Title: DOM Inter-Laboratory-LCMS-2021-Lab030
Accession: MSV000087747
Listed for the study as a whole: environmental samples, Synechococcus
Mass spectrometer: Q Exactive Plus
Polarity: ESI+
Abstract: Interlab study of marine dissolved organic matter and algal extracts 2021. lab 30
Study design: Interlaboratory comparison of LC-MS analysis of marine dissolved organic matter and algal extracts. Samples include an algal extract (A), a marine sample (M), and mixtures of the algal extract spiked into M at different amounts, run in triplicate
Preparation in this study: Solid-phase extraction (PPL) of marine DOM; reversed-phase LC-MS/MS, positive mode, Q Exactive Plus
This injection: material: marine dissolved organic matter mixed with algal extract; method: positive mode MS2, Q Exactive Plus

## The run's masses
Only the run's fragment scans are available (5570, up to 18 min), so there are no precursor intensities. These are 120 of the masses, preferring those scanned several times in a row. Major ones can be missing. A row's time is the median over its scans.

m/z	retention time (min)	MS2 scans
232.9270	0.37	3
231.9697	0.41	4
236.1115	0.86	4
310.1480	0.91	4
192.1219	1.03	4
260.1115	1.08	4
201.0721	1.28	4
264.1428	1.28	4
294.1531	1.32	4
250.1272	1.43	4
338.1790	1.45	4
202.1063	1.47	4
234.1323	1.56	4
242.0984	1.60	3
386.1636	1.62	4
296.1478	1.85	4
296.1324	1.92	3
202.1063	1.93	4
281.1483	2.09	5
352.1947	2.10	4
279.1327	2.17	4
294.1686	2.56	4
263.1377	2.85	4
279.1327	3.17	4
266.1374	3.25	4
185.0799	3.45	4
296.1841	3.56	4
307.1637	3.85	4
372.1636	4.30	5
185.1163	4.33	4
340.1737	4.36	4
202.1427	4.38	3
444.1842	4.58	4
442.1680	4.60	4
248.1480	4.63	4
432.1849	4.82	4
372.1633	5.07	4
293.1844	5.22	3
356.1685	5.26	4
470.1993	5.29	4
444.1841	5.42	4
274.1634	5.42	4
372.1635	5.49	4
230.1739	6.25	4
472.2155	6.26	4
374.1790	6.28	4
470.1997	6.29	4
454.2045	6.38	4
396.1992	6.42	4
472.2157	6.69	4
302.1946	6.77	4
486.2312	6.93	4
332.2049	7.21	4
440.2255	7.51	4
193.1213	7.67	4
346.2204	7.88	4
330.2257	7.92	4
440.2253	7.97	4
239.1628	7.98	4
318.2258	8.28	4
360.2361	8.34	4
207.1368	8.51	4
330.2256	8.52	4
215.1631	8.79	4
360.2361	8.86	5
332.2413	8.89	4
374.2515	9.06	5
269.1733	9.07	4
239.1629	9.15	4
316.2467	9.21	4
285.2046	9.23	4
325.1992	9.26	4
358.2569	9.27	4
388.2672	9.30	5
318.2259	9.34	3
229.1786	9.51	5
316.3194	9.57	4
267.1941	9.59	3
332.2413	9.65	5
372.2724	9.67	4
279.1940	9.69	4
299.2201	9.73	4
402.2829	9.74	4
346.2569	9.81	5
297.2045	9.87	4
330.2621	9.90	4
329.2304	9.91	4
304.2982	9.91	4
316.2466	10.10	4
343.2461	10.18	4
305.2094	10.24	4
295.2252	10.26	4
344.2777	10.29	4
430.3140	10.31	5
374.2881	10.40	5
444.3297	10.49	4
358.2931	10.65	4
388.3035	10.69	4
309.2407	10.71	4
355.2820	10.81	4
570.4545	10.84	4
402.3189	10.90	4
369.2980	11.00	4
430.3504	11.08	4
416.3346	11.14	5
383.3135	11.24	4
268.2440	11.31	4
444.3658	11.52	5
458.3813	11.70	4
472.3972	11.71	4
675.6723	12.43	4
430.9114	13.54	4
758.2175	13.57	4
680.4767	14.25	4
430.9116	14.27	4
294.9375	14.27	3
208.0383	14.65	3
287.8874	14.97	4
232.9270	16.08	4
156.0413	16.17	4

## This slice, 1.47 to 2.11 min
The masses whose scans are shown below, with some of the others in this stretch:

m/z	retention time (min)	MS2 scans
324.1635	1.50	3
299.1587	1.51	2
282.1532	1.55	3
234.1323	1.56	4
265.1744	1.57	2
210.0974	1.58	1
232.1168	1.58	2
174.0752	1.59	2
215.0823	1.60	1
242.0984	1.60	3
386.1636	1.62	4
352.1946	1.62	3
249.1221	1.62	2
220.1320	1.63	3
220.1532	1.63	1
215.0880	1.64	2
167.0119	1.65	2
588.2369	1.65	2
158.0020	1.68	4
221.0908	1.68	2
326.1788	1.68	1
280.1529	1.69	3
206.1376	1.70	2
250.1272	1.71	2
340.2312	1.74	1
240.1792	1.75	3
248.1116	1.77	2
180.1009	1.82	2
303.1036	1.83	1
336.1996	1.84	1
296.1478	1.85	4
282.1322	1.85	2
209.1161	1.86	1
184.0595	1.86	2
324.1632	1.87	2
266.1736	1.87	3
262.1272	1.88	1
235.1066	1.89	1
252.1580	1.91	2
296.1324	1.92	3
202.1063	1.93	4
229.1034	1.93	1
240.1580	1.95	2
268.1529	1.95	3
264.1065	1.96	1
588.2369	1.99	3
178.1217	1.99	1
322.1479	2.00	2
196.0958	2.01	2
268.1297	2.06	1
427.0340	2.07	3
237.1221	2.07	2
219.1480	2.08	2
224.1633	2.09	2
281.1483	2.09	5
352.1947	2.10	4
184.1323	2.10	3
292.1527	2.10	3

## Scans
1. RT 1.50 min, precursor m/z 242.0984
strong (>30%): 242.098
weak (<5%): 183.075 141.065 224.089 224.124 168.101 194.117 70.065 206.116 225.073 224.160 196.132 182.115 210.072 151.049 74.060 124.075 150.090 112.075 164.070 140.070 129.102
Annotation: Losses from the precursor: NH3 to 225.073, CH4O to 210.072. Ion C9H17NNaO5+, likely [M+Na]+ of C9H17NO5; structure open. Confidence 0.93. Likely class: Organooxygen compounds. This ion alone may not settle the call.

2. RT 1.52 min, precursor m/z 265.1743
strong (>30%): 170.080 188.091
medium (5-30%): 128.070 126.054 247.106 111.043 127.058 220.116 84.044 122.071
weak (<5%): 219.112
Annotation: Assigned ions: 220.116 C9H18NO5+, 188.091 C8H14NO4+, 170.080 C8H12NO3+, 128.070 C6H10NO2+, 126.054 C6H8NO2+, 111.043 C6H7O2+. Ion C11H25N2O5+, likely [M+NH4]+ of C11H21NO5; structure open. Confidence 0.82.

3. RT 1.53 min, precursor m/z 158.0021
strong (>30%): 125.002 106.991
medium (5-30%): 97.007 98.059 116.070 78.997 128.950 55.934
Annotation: No confident formula. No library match.

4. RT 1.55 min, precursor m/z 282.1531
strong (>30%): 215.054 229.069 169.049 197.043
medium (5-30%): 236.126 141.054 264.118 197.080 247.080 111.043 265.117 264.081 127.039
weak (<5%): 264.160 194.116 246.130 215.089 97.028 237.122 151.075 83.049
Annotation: Best ion formula, uncertain: C11H24NO7+. This ion alone may not settle the call.

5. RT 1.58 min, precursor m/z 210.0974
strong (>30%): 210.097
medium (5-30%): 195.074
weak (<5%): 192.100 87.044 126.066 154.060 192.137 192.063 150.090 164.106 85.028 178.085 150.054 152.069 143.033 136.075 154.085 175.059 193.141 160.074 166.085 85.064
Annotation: Best ion formula, uncertain: C8H12N5O2+. Confidence 0.56.

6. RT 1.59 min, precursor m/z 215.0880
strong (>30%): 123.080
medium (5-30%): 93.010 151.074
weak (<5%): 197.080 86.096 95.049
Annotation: Formula candidates: C8H16NaO5+ 0.18. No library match.

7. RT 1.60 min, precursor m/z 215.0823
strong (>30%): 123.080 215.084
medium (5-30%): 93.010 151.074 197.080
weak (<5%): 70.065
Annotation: Fragments with one fitting formula: 151.074 C9H11O2+, 123.080 C8H11O+. No confident formula. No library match.

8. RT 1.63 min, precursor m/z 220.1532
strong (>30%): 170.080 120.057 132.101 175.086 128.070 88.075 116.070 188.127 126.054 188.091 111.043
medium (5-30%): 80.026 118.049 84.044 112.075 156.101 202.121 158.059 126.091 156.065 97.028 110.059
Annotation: Losses from the precursor: CH4O to 188.127. Ion C10H22NO4+, likely [M+H]+ of C10H21NO4; structure open. Confidence 0.84.

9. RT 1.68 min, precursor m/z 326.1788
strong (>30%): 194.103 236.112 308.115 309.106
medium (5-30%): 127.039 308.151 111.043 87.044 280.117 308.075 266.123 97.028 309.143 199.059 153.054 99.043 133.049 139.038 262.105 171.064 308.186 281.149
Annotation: Fragments with one fitting formula: 153.054 C8H9O3+, 127.039 C6H7O3+, 111.043 C6H7O2+, 97.028 C5H5O2+, 87.044 C4H7O2+. No confident formula. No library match.

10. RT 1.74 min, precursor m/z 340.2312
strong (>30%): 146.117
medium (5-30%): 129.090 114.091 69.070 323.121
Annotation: Fragments with one fitting formula: 146.117 C7H16NO2+, 129.090 C7H13O2+, 114.091 C6H12NO+, 69.070 C5H9+. Formula candidates: C15H34NO7+ 0.49. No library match.

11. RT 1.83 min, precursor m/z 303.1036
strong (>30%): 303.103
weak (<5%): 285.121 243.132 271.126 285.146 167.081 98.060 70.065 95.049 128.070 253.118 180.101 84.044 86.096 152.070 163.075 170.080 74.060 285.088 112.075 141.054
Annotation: Fragments with one fitting formula: 98.060 C5H8NO+, 95.049 C6H7O+, 86.096 C5H12N+, 84.044 C4H6NO+, 70.065 C4H8N+. Possible markers: 86.096 (leucine or isoleucine immonium), 84.044 (glutamate or glutamine fragment), 70.065 (proline immonium). No confident formula. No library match.

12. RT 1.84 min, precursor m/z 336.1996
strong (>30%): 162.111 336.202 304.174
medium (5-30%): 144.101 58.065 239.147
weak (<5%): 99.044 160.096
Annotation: Losses from the precursor: CH4O to 304.174. Ion C15H30NO7+, likely [M+H]+ of C15H29NO7; structure open. Confidence 0.72.

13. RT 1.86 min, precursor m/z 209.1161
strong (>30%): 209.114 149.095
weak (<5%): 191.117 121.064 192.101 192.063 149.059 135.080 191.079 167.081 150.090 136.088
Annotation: Losses from the precursor: C2H4O2 to 149.095. Fragments with one fitting formula: 149.095 C10H13O+, 121.064 C8H9O+. Formula candidates: C12H17O3+ 0.45. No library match.

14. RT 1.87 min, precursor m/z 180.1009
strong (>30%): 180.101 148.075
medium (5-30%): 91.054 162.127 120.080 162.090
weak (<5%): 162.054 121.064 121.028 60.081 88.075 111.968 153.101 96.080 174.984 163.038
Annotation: Losses from the precursor: H2O to 162.090, CH4O to 148.075, C2H4O2 to 120.080. Ion C10H14NO2+, likely [M+H]+ of C10H13NO2; structure open. Confidence 0.85.

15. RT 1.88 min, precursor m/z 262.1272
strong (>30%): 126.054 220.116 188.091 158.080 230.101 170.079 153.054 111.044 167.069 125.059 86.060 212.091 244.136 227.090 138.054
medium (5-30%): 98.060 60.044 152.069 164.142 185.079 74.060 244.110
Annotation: Losses from the precursor: CH4O to 230.101, H2O + NH3 to 227.090, C2H2O to 220.116. Ion C11H20NO6+, likely [M+H]+ of C11H19NO6; structure open. Confidence 0.75.

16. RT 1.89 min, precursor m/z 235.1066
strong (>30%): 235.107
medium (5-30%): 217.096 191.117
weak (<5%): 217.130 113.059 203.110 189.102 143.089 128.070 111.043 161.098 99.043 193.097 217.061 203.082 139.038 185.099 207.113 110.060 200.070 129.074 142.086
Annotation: Losses from the precursor: H2O to 217.096, CO2 to 191.117. Assigned ions: 217.096 C12H13N2O2+, 191.117 C11H15N2O+. Ion C12H15N2O3+, likely [M+H]+ of C12H14N2O3; structure open. Confidence 0.71.

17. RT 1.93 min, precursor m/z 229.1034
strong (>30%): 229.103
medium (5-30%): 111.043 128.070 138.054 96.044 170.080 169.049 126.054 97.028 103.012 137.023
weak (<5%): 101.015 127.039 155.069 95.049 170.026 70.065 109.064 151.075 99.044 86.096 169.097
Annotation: Fragments with one fitting formula: 170.080 C8H12NO3+, 169.049 C8H9O4+, 155.069 C8H11O3+. No confident formula. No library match.

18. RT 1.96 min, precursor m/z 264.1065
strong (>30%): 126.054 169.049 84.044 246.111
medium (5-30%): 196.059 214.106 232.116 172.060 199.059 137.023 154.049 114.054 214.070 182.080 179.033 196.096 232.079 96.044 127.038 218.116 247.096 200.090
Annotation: Losses from the precursor: CH2O2 + H2O to 200.090, C6H12O6 to 84.044. Ion C10H18NO7+, likely [M+H]+ of C10H17NO7; structure open. Confidence 0.86.

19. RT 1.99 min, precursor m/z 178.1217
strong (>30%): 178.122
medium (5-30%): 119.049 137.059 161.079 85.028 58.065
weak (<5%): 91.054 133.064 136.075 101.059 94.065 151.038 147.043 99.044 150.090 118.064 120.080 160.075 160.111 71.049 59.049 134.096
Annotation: Losses from the precursor: C2H4 to 150.090, C3H6 to 136.075, C2H7N to 133.064, C3H9N to 119.049. Ion C11H16NO+, likely [M+H]+ of C11H15NO; structure open.

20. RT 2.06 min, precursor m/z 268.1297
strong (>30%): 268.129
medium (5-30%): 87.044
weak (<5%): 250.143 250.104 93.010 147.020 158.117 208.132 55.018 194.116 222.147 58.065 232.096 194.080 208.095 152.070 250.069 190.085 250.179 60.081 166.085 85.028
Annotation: Fragments with one fitting formula: 158.117 C8H16NO2+, 152.070 C8H10NO2+, 87.044 C4H7O2+, 58.065 C3H8N+, 55.018 C3H3O+. No confident formula. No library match.

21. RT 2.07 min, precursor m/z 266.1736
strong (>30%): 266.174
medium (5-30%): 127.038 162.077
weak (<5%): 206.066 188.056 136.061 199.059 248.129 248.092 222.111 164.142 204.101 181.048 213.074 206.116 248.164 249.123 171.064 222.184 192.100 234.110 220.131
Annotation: Losses from the precursor: H2O to 248.164, CO2 to 222.184, C2H6O to 220.131. Fragment formulas: 222.111 C12H16NO3+, 127.038 C6H7O3+. Best ion formula, uncertain: C15H24NO3+.

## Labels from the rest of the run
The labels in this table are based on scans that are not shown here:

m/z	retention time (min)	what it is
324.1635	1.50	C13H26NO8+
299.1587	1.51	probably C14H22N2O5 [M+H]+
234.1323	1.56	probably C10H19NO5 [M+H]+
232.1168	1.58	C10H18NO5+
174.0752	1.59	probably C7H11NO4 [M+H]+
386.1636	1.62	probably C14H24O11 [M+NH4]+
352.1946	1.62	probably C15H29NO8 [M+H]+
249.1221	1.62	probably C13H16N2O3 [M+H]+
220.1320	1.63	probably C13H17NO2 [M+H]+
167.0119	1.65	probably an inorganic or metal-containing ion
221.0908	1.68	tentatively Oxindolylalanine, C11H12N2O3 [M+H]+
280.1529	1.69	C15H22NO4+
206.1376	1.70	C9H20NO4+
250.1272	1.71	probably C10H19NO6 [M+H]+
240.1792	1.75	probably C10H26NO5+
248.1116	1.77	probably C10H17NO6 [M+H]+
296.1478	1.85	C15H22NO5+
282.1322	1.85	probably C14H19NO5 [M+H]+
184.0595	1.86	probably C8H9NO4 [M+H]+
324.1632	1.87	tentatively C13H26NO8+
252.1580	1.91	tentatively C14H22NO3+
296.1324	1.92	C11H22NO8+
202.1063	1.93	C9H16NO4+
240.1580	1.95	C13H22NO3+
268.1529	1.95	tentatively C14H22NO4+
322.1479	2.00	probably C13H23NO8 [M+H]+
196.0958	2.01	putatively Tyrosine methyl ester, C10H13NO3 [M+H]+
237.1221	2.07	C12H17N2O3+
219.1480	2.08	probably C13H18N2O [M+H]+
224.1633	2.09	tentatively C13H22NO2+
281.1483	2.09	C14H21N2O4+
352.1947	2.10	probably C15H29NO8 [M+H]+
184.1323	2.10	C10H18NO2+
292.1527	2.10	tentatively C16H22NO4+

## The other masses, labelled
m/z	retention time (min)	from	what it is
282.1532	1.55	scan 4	tentatively C11H24NO7+
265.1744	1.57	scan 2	probably C11H21NO5 [M+NH4]+
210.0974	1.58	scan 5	tentatively C8H12N5O2+
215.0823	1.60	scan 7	unknown
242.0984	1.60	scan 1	probably C9H17NO5 [M+Na]+
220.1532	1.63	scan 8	probably C10H21NO4 [M+H]+
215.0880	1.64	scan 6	unknown
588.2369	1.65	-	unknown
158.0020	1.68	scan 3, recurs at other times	unknown (perhaps background, or a peak's tail)
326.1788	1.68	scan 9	unknown
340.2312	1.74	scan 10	unknown
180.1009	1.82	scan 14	probably C10H13NO2 [M+H]+
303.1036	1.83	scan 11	unknown
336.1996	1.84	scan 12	probably C15H29NO7 [M+H]+
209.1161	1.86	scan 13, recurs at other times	unknown (perhaps background, or a peak's tail)
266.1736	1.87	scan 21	tentatively C15H24NO3+
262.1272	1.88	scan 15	probably C11H19NO6 [M+H]+
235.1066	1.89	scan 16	probably C12H14N2O3 [M+H]+
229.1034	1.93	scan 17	unknown
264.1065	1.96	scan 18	probably C10H17NO7 [M+H]+
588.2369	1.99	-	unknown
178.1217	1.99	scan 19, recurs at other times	probably C11H15NO [M+H]+ (perhaps background, or a peak's tail)
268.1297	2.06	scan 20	unknown
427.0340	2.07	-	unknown